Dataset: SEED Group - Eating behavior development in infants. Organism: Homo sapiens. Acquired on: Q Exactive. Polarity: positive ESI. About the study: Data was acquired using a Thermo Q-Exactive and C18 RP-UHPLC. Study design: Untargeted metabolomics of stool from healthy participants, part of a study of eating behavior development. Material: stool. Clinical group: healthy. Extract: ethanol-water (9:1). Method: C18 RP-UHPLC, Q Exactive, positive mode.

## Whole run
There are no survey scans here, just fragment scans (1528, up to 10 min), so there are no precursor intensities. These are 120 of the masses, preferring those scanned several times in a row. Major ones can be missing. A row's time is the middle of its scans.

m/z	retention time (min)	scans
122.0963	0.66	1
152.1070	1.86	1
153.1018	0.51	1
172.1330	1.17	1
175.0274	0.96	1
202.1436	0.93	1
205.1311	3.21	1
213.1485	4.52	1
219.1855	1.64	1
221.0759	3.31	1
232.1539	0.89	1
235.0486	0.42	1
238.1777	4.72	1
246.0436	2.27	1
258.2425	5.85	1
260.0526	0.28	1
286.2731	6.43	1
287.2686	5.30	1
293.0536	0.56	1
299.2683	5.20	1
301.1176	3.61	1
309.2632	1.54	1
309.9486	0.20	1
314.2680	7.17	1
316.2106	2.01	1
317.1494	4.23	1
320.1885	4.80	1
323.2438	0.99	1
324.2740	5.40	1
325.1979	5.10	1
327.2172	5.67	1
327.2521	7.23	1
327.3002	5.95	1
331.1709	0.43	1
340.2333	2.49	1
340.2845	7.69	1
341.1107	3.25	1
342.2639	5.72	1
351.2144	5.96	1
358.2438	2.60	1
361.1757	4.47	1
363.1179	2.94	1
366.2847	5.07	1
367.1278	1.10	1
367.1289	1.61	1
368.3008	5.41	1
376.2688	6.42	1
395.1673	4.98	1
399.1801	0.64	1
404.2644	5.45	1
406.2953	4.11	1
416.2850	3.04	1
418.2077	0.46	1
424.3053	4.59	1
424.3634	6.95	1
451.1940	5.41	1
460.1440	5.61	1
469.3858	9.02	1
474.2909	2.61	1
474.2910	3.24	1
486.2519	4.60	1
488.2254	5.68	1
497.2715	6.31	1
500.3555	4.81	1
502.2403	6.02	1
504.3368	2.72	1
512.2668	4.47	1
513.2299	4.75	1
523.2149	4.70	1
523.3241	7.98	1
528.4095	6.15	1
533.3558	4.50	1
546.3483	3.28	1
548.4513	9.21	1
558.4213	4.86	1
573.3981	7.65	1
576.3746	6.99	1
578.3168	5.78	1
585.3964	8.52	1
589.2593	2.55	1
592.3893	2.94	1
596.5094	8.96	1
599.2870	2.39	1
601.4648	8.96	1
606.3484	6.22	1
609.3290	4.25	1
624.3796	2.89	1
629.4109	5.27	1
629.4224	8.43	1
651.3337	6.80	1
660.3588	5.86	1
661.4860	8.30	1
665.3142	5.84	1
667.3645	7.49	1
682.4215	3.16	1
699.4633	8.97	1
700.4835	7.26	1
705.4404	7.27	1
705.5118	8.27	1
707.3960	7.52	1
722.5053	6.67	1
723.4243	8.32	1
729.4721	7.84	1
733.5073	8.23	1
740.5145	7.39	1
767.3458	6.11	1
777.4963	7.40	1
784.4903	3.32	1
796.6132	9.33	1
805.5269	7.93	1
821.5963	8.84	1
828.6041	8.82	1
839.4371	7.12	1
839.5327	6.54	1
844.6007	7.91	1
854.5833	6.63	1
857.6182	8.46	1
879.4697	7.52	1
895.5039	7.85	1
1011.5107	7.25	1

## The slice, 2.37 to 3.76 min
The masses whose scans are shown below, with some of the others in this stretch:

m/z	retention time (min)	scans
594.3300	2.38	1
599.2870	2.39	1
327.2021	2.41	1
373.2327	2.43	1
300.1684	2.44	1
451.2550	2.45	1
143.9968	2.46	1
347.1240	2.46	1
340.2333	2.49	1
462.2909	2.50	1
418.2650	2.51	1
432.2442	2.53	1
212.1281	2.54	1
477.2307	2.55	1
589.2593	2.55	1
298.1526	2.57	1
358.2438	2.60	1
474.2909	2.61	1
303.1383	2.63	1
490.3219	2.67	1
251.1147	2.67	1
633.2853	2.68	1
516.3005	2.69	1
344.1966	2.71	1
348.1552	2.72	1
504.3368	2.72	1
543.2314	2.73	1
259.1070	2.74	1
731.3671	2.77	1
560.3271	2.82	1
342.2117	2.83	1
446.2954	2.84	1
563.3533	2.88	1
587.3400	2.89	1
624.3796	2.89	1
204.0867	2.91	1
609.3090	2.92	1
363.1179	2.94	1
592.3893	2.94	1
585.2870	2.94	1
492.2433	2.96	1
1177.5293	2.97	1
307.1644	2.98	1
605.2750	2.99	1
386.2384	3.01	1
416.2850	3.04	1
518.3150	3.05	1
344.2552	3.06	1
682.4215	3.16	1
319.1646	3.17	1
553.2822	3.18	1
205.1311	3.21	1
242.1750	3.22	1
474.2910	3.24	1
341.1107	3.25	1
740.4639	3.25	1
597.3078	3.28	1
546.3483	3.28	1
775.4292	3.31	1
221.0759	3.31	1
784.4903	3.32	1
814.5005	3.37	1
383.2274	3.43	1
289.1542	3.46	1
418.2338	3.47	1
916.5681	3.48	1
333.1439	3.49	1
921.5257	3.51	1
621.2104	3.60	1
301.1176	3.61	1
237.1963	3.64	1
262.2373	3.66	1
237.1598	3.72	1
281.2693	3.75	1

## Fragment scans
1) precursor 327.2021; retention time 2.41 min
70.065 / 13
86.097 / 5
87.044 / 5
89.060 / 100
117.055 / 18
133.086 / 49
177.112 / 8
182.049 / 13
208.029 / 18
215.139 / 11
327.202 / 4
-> Small ions: 117.055 C5H9O3+, 89.060 C4H9O2+, 70.065 C4H8N+. Possible markers: 89.060 (polyethylene glycol unit). Ranked ion formulas (unconfirmed): C15H27N4O4+, score 0.39.

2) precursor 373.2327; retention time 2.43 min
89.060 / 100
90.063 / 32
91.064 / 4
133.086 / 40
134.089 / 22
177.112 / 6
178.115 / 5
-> Small ions: 89.060 C4H9O2+. Possible markers: 89.060 (polyethylene glycol unit).

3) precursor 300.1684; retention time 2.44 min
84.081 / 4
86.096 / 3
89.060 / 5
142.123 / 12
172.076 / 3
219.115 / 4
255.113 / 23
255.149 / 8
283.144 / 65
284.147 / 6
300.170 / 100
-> Tentative composition C17H22N3O2+.
Peak formulas, by exact mass:
  m/z 84.081 C5H10N+
  m/z 86.096 C5H12N+
  m/z 142.123 C8H16NO+
  m/z 172.076 C11H10NO+
  m/z 255.113 C15H15N2O2+
  m/z 255.149 C16H19N2O+
  m/z 283.144 C17H19N2O2+
  m/z 300.170 C17H22N3O2+ precursor

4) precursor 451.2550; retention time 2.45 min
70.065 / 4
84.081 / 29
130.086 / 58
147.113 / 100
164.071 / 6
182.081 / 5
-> Tentative composition C22H35N4O6+.
Peak formulas, by exact mass:
  m/z 70.065 C4H8N+
  m/z 84.081 C5H10N+
  m/z 130.086 C6H12NO2+
  m/z 147.113 C6H15N2O2+
  m/z 164.071 C9H10NO2+
  m/z 182.081 C9H12NO3+

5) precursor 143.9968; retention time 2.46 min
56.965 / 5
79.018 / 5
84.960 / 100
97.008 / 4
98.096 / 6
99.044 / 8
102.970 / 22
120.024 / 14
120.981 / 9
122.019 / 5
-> Reads as inorganic or metal-containing ion.

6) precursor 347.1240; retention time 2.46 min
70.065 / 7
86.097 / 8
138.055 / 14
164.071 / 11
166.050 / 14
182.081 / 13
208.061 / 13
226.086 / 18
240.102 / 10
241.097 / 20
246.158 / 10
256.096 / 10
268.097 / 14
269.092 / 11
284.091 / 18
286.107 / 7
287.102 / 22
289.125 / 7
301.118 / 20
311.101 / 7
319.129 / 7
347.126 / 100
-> Mass differences fit CO to 319.129, CH2O2 to 301.118, C2H4O2 to 287.102. Ranked ion formulas (unconfirmed): C17H19N2O6+, score 0.83. If right, neutral C17H18N2O6, [M+H]+. If C17H19N2O6+: assigned product ions: 319.129 C16H19N2O5+, 301.118 C16H17N2O4+, 287.102 C15H15N2O4+, 286.107 C16H16NO4+, 284.091 C16H14NO4+, 269.092 C15H13N2O3+, 268.097 C16H14NO3+, 256.096 C15H14NO3+, 241.097 C14H13N2O2+, 240.102 C15H14NO2+, 226.086 C14H12NO2+, 208.061 C10H10NO4+, 182.081 C9H12NO3+, 166.050 C8H8NO3+, 164.071 C9H10NO2+, 138.055 C7H8NO2+, 86.097 C5H12N+, 70.065 C4H8N+.

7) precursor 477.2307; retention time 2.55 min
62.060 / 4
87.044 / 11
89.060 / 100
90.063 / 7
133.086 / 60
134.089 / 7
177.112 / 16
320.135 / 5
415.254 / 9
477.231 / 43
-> Ion formula C21H34N4NaO7+; adduct and structure open. This ion alone may not settle the call.
Peak formulas, by exact mass:
  m/z 62.060 C2H8NO+
  m/z 87.044 C4H7O2+
  m/z 89.060 C4H9O2+
  m/z 177.112 C8H17O4+
  m/z 477.231 C21H34N4NaO7+ precursor

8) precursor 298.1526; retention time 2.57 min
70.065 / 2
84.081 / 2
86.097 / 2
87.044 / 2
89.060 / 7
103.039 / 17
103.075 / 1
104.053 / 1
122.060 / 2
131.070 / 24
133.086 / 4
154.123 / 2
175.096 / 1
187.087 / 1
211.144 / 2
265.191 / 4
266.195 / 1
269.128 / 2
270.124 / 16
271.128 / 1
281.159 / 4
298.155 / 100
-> Small ions: 154.123 C9H16NO+, 131.070 C6H11O3+, 122.060 C7H8NO+, 103.075 C5H11O2+, 103.039 C4H7O3+, 89.060 C4H9O2+, 87.044 C4H7O2+, 86.097 C5H12N+, 84.081 C5H10N+, 70.065 C4H8N+. Possible markers: 89.060 (polyethylene glycol unit).

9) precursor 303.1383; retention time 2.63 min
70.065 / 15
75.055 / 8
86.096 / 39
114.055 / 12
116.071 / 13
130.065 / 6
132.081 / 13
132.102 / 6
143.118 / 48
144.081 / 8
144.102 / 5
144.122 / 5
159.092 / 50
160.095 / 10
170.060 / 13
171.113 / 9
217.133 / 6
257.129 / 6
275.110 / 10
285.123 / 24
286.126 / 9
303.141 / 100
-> Small ions: 171.113 C8H15N2O2+, 159.092 C10H11N2+, 144.102 C7H14NO2+, 144.081 C10H10N+, 143.118 C7H15N2O+, 132.102 C6H14NO2+, 132.081 C9H10N+, 130.065 C9H8N+, 116.071 C5H10NO2+, 114.055 C5H8NO2+, 86.096 C5H12N+, 75.055 C2H7N2O+, 70.065 C4H8N+. Possible markers: 159.092 (tryptophan immonium), 86.096 (leucine or isoleucine immonium), 70.065 (proline immonium).

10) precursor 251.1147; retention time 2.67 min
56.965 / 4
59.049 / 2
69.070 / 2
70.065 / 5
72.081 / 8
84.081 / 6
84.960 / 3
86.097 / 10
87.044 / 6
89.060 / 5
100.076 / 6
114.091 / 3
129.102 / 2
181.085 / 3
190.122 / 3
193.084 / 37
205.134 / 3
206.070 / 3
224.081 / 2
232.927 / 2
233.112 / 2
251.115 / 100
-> Small ions: 129.102 C6H13N2O+, 114.091 C6H12NO+, 100.076 C5H10NO+, 89.060 C4H9O2+, 87.044 C4H7O2+, 86.097 C5H12N+, 84.081 C5H10N+, 72.081 C4H10N+, 70.065 C4H8N+. Possible markers: 86.097 (leucine or isoleucine immonium), 84.081 (lysine or pipecolate immonium).

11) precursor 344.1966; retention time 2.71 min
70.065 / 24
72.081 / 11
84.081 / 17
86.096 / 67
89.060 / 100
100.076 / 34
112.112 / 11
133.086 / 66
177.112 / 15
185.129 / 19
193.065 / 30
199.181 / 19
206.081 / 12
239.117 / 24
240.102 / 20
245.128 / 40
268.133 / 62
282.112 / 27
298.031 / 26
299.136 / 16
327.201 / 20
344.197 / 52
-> Tentative composition C19H26N3O3+.
Peak formulas, by exact mass:
  m/z 70.065 C4H8N+
  m/z 72.081 C4H10N+
  m/z 84.081 C5H10N+
  m/z 86.096 C5H12N+
  m/z 100.076 C5H10NO+
  m/z 112.112 C7H14N+
  m/z 185.129 C9H17N2O2+
  m/z 206.081 C11H12NO3+
  m/z 239.117 C15H15N2O+
  m/z 240.102 C15H14NO2+
  m/z 245.128 C14H17N2O2+
  m/z 268.133 C17H18NO2+
  m/z 344.197 C19H26N3O3+ precursor

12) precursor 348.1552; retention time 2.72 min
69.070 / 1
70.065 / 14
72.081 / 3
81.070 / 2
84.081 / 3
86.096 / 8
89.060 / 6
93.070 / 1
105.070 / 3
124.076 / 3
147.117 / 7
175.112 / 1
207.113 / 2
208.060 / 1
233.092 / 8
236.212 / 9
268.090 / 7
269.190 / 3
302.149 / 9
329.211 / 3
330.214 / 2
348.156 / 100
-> Mass differences fit CH2O2 to 302.149. Small ions: 147.117 C11H15+, 124.076 C7H10NO+, 105.070 C8H9+, 93.070 C7H9+, 89.060 C4H9O2+, 86.096 C5H12N+, 84.081 C5H10N+, 81.070 C6H9+, 72.081 C4H10N+, 70.065 C4H8N+, 69.070 C5H9+. Possible markers: 89.060 (polyethylene glycol unit), 86.096 (leucine or isoleucine immonium), 84.081 (lysine or pipecolate immonium).

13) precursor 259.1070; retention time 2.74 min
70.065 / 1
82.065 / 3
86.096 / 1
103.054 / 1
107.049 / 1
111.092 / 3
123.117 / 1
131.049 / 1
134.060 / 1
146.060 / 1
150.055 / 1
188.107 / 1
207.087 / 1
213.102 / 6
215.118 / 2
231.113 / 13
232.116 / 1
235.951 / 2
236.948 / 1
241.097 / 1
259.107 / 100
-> Ion C14H15N2O3+, likely [M+H]+ of C14H14N2O3; structure open.
Peak formulas, by exact mass:
  m/z 70.065 C4H8N+
  m/z 82.065 C5H8N+
  m/z 103.054 C8H7+
  m/z 107.049 C7H7O+
  m/z 111.092 C6H11N2+
  m/z 131.049 C9H7O+
  m/z 134.060 C8H8NO+
  m/z 146.060 C9H8NO+
  m/z 150.055 C8H8NO2+
  m/z 188.107 C12H14NO+
  m/z 213.102 C13H13N2O+
  m/z 215.118 C13H15N2O+
  m/z 231.113 C13H15N2O2+
  m/z 241.097 C14H13N2O2+
  m/z 259.107 C14H15N2O3+ precursor

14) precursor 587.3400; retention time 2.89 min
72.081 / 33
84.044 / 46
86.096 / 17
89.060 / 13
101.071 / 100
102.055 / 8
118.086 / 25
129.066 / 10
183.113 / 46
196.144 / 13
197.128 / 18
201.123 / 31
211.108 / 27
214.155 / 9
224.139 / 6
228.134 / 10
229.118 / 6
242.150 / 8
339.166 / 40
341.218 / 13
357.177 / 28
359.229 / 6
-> Ion C26H47N6O9+, likely [M+H]+ of C26H46N6O9; structure open.
Peak formulas, by exact mass:
  m/z 72.081 C4H10N+
  m/z 84.044 C4H6NO+
  m/z 86.096 C5H12N+
  m/z 89.060 C4H9O2+
  m/z 101.071 C4H9N2O+
  m/z 102.055 C4H8NO2+
  m/z 118.086 C5H12NO2+
  m/z 129.066 C5H9N2O2+
  m/z 183.113 C9H15N2O2+
  m/z 196.144 C10H18N3O+
  m/z 197.128 C10H17N2O2+
  m/z 201.123 C9H17N2O3+
  m/z 211.108 C10H15N2O3+
  m/z 214.155 C10H20N3O2+
  m/z 224.139 C11H18N3O2+
  m/z 228.134 C10H18N3O3+
  m/z 229.118 C10H17N2O4+
  m/z 242.150 C11H20N3O3+
  m/z 357.177 C15H25N4O6+
  m/z 359.229 C16H31N4O5+

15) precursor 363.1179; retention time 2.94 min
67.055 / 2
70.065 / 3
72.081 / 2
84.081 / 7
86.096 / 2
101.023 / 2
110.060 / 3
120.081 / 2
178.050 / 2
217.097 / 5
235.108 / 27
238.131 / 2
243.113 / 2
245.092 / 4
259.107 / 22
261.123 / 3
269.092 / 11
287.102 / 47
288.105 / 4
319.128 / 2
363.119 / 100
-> Ranked ion formulas (unconfirmed): C17H19N2O7+, score 0.63. If right, neutral C17H18N2O7, [M+H]+. If C17H19N2O7+: fragment formulas: 319.128 C16H19N2O5+, 287.102 C15H15N2O4+, 269.092 C15H13N2O3+, 261.123 C14H17N2O3+, 259.107 C14H15N2O3+, 245.092 C13H13N2O3+, 243.113 C14H15N2O2+, 235.108 C12H15N2O3+, 217.097 C12H13N2O2+, 178.050 C9H8NO3+, 120.081 C8H10N+, 110.060 C6H8NO+, 101.023 C4H5O3+, 86.096 C5H12N+, 84.081 C5H10N+, 72.081 C4H10N+, 70.065 C4H8N+, 67.055 C5H7+.

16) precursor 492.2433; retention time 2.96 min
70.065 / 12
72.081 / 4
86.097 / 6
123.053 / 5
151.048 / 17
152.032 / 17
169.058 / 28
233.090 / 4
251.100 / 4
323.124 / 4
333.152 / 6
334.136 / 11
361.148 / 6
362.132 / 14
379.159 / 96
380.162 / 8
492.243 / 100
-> Ion C21H35N5NaO7+, likely [M+Na]+ of C21H35N5O7; structure open.
Structure candidates for C21H35N5O7 [M+Na]+, most likely first:
  CCC(C)C(NC(=O)C(CCC(N)=O)NC(=O)C(NC(=O)C1CCC(=O)N1)C(C)C)C(=O)O (in silico), p=11%
  CC(C)CC(NC(=O)C(CCC(N)=O)NC(=O)C(NC(=O)C1CCC(=O)N1)C(C)C)C(=O)O (in silico), p=3%
  other, p=86%
Peak formulas, by exact mass:
  m/z 70.065 C4H8N+
  m/z 72.081 C4H10N+
  m/z 86.097 C5H12N+
  m/z 123.053 C4H8N2NaO+
  m/z 151.048 C5H8N2NaO2+
  m/z 152.032 C5H7NNaO3+
  m/z 169.058 C5H10N2NaO3+
  m/z 233.090 C10H14N2NaO3+
  m/z 333.152 C14H22N4NaO4+
  m/z 361.148 C15H22N4NaO5+
  m/z 362.132 C15H21N3NaO6+
  m/z 379.159 C15H24N4NaO6+
  m/z 492.243 C21H35N5NaO7+ precursor

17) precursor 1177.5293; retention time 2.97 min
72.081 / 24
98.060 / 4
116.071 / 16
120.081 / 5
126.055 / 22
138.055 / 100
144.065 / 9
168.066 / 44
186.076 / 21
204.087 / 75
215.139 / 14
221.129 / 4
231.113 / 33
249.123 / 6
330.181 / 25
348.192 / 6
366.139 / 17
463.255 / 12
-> Small ions: 168.066 C8H10NO3+, 144.065 C6H10NO3+, 138.055 C7H8NO2+, 126.055 C6H8NO2+, 120.081 C8H10N+, 116.071 C5H10NO2+, 72.081 C4H10N+.

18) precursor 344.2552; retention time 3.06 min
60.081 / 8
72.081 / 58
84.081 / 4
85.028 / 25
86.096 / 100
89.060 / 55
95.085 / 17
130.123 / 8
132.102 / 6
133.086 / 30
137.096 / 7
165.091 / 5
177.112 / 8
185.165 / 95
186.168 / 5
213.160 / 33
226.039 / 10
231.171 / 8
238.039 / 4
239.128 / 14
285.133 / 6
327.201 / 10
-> Ion C17H34N3O4+, likely [M+H]+ of C17H33N3O4; structure open. Likely class: Polypeptides.
Peak formulas, by exact mass:
  m/z 60.081 C3H10N+
  m/z 72.081 C4H10N+
  m/z 84.081 C5H10N+
  m/z 85.028 C4H5O2+
  m/z 86.096 C5H12N+
  m/z 95.085 C7H11+
  m/z 130.123 C7H16NO+
  m/z 132.102 C6H14NO2+
  m/z 137.096 C9H13O+
  m/z 165.091 C10H13O2+
  m/z 185.165 C10H21N2O+
  m/z 213.160 C11H21N2O2+
  m/z 231.171 C11H23N2O3+

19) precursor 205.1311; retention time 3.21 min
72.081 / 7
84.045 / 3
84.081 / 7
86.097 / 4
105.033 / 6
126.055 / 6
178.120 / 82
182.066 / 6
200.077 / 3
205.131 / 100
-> Ion formula C10H18N2NaO+; adduct and structure open.
Peak formulas, by exact mass:
  m/z 72.081 C4H10N+
  m/z 84.045 C4H6NO+
  m/z 84.081 C5H10N+
  m/z 86.097 C5H12N+
  m/z 105.033 C7H5O+
  m/z 178.120 C9H17NNaO+
  m/z 205.131 C10H18N2NaO+ precursor

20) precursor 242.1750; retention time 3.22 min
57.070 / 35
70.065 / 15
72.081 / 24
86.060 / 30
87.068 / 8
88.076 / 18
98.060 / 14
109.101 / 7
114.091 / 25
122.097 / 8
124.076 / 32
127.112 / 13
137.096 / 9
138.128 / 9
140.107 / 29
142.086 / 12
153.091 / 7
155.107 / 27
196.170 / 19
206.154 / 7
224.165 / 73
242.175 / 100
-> Ion C13H24NO3+, likely [M+H]+ of C13H23NO3; structure open.
Peak formulas, by exact mass:
  m/z 57.070 C4H9+
  m/z 70.065 C4H8N+
  m/z 72.081 C4H10N+
  m/z 86.060 C4H8NO+
  m/z 88.076 C4H10NO+
  m/z 98.060 C5H8NO+
  m/z 109.101 C8H13+
  m/z 114.091 C6H12NO+
  m/z 122.097 C8H12N+
  m/z 124.076 C7H10NO+
  m/z 127.112 C8H15O+
  m/z 137.096 C9H13O+
  m/z 138.128 C9H16N+
  m/z 140.107 C8H14NO+
  m/z 142.086 C7H12NO2+
  m/z 153.091 C9H13O2+
  m/z 155.107 C9H15O2+
  m/z 196.170 C12H22NO+
  m/z 206.154 C13H20NO+
  m/z 224.165 C13H22NO2+
  m/z 242.175 C13H24NO3+ precursor

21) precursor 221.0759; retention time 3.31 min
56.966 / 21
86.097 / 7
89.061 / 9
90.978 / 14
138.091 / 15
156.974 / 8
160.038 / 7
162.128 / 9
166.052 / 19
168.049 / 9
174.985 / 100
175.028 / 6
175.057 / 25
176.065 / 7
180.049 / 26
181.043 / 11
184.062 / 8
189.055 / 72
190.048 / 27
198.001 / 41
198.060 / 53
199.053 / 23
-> No confident match or formula.

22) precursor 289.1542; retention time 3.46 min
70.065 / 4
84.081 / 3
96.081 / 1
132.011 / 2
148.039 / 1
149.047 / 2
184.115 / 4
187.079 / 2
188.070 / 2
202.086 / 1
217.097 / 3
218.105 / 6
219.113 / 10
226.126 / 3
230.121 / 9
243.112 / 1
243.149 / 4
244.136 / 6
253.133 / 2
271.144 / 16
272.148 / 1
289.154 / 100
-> Ion C16H21N2O3+, likely [M+H]+ of C16H20N2O3; structure open.
Peak formulas, by exact mass:
  m/z 70.065 C4H8N+
  m/z 84.081 C5H10N+
  m/z 96.081 C6H10N+
  m/z 148.039 C8H6NO2+
  m/z 149.047 C8H7NO2+•
  m/z 188.070 C11H10NO2+
  m/z 202.086 C12H12NO2+
  m/z 217.097 C12H13N2O2+
  m/z 218.105 C12H14N2O2+•
  m/z 219.113 C12H15N2O2+
  m/z 243.112 C14H15N2O2+
  m/z 243.149 C15H19N2O+
  m/z 253.133 C16H17N2O+
  m/z 271.144 C16H19N2O2+
  m/z 289.154 C16H21N2O3+ precursor

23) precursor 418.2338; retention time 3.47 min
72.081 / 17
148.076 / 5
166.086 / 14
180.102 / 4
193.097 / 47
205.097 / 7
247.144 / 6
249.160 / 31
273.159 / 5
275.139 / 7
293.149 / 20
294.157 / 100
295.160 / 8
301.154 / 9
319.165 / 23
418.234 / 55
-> Ion C22H32N3O5+; neutral C22H31N3O5, RDBE 9; structure open.
Peak formulas, by exact mass:
  m/z 72.081 C4H10N+
  m/z 148.076 C9H10NO+
  m/z 166.086 C9H12NO2+
  m/z 180.102 C10H14NO2+
  m/z 193.097 C10H13N2O2+
  m/z 205.097 C11H13N2O2+
  m/z 247.144 C14H19N2O2+
  m/z 249.160 C14H21N2O2+
  m/z 273.159 C16H21N2O2+
  m/z 275.139 C15H19N2O3+
  m/z 293.149 C15H21N2O4+
  m/z 294.157 C15H22N2O4+•
  m/z 301.154 C17H21N2O3+
  m/z 319.165 C17H23N2O4+
  m/z 418.234 C22H32N3O5+ precursor

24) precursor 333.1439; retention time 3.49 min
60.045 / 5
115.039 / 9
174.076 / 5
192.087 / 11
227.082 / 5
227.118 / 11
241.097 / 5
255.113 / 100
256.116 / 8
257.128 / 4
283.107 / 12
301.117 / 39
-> Ion C17H21N2O5+, likely [M+H]+ of C17H20N2O5; structure open.
Peak formulas, by exact mass:
  m/z 60.045 C2H6NO+
  m/z 115.039 C5H7O3+
  m/z 174.076 C7H12NO4+
  m/z 192.087 C7H14NO5+
  m/z 227.082 C13H11N2O2+
  m/z 227.118 C14H15N2O+
  m/z 241.097 C14H13N2O2+
  m/z 255.113 C15H15N2O2+
  m/z 257.128 C15H17N2O2+
  m/z 283.107 C16H15N2O3+
  m/z 301.117 C16H17N2O4+

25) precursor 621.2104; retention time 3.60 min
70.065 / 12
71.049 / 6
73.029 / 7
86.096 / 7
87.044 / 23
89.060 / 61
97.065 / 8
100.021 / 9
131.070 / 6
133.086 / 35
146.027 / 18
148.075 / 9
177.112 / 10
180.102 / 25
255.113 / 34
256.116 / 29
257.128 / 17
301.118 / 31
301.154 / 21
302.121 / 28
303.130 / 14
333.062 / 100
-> Small ions: 131.070 C6H11O3+, 97.065 C6H9O+, 89.060 C4H9O2+, 87.044 C4H7O2+, 86.096 C5H12N+, 73.029 C3H5O2+, 71.049 C4H7O+, 70.065 C4H8N+. Possible markers: 89.060 (polyethylene glycol unit).

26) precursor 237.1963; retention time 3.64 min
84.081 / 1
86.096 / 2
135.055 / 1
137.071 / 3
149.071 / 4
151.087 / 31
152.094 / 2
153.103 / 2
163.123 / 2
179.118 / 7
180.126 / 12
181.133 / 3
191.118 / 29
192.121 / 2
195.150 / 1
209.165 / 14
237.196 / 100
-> Mass differences fit C2H4 to 209.165, C4H8 to 181.133. Small ions: 163.123 C10H15N2+, 153.103 C8H13N2O+, 151.087 C8H11N2O+, 137.071 C7H9N2O+, 86.096 C5H12N+.

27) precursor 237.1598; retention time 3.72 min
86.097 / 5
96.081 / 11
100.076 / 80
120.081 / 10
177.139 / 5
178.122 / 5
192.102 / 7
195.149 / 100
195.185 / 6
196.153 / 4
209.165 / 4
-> Tentative composition C13H21N2O2+.
Peak formulas, by exact mass:
  m/z 86.097 C5H12N+
  m/z 96.081 C6H10N+
  m/z 100.076 C5H10NO+
  m/z 120.081 C8H10N+
  m/z 177.139 C11H17N2+
  m/z 178.122 C11H16NO+
  m/z 192.102 C11H14NO2+
  m/z 195.149 C11H19N2O+
  m/z 209.165 C12H21N2O+

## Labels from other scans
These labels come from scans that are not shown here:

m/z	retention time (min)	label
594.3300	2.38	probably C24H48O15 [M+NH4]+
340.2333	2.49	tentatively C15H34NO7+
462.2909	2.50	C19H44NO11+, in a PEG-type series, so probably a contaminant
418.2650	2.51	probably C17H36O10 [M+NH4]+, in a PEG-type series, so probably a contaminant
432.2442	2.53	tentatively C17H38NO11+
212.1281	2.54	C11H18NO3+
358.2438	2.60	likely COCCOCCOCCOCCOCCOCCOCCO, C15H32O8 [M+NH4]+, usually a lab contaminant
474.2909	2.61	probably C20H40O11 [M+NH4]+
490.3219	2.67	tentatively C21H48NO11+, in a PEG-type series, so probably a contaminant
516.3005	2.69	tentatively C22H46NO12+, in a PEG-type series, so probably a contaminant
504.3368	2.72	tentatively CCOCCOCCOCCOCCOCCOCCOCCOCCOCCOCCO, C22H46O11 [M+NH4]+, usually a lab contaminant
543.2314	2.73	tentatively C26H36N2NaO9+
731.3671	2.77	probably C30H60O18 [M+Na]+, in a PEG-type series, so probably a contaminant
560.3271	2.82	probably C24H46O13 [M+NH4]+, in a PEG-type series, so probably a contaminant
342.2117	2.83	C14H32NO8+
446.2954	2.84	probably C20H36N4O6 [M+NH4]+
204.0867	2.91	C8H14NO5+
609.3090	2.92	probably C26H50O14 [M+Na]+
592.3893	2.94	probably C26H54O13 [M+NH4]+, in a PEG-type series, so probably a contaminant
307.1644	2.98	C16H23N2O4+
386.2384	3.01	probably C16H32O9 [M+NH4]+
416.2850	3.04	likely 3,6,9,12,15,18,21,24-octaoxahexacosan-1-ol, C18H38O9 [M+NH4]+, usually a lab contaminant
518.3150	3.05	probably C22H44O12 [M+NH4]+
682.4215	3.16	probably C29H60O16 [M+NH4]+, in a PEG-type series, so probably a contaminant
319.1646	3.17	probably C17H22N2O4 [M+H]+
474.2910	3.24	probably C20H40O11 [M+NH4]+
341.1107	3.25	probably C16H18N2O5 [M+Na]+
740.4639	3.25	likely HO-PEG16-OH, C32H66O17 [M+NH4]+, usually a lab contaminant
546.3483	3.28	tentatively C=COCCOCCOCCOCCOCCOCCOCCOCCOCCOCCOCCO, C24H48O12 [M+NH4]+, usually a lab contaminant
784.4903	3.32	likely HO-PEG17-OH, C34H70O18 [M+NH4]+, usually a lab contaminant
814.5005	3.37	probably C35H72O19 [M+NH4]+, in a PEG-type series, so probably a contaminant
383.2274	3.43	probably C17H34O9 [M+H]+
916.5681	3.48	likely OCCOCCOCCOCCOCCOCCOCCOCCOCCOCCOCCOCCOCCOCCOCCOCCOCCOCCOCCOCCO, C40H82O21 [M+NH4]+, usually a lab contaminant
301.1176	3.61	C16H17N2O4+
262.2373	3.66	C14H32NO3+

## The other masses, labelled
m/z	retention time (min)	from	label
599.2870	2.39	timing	probably [M+Na]+ of the molecule that gives 594.3300 (C24H48O15)
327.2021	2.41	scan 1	unlabelled
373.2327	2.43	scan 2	unlabelled
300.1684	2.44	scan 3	tentatively C17H22N3O2+
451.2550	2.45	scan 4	tentatively C22H35N4O6+
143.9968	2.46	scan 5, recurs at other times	probably an inorganic or metal-containing ion (perhaps background, or a peak's tail)
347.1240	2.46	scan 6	unlabelled
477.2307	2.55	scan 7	probably C21H34N4NaO7+
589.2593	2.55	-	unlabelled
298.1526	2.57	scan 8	unlabelled
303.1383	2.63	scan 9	unlabelled
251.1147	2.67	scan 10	unlabelled
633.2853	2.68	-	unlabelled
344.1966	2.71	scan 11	tentatively C19H26N3O3+
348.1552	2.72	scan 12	unlabelled
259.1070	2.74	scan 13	probably C14H14N2O3 [M+H]+
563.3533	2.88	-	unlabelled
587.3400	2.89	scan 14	probably C26H46N6O9 [M+H]+
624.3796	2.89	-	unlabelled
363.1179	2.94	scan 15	unlabelled
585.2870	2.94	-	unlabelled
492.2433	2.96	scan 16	probably C21H35N5O7 [M+Na]+
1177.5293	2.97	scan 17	unlabelled
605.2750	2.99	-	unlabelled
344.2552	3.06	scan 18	probably C17H33N3O4 [M+H]+
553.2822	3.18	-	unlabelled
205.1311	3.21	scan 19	C10H18N2NaO+
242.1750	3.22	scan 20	probably C13H23NO3 [M+H]+
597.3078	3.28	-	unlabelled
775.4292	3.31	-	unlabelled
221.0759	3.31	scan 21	unlabelled
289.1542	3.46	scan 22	probably C16H20N2O3 [M+H]+
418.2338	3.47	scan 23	C22H32N3O5+
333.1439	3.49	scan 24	probably C17H20N2O5 [M+H]+
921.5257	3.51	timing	probably [M+Na]+ of the molecule that gives 916.5681 (C40H82O21), usually a lab contaminant
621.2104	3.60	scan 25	unlabelled
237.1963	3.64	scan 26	unlabelled
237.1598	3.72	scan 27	tentatively C13H21N2O2+
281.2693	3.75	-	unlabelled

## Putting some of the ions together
- At 2.38 min, 2 masses probably come from one molecule, C24H48O15: 594.3300 [M+NH4]+ and 599.2870 [M+Na]+.
- At 3.48 min, 2 masses probably come from one molecule, likely OCCOCCOCCOCCOCCOCCOCCOCCOCCOCCOCCOCCOCCOCCOCCOCCOCCOCCOCCOCCO (C40H82O21), usually a lab contaminant: 916.5681 [M+NH4]+ and 921.5257 [M+Na]+.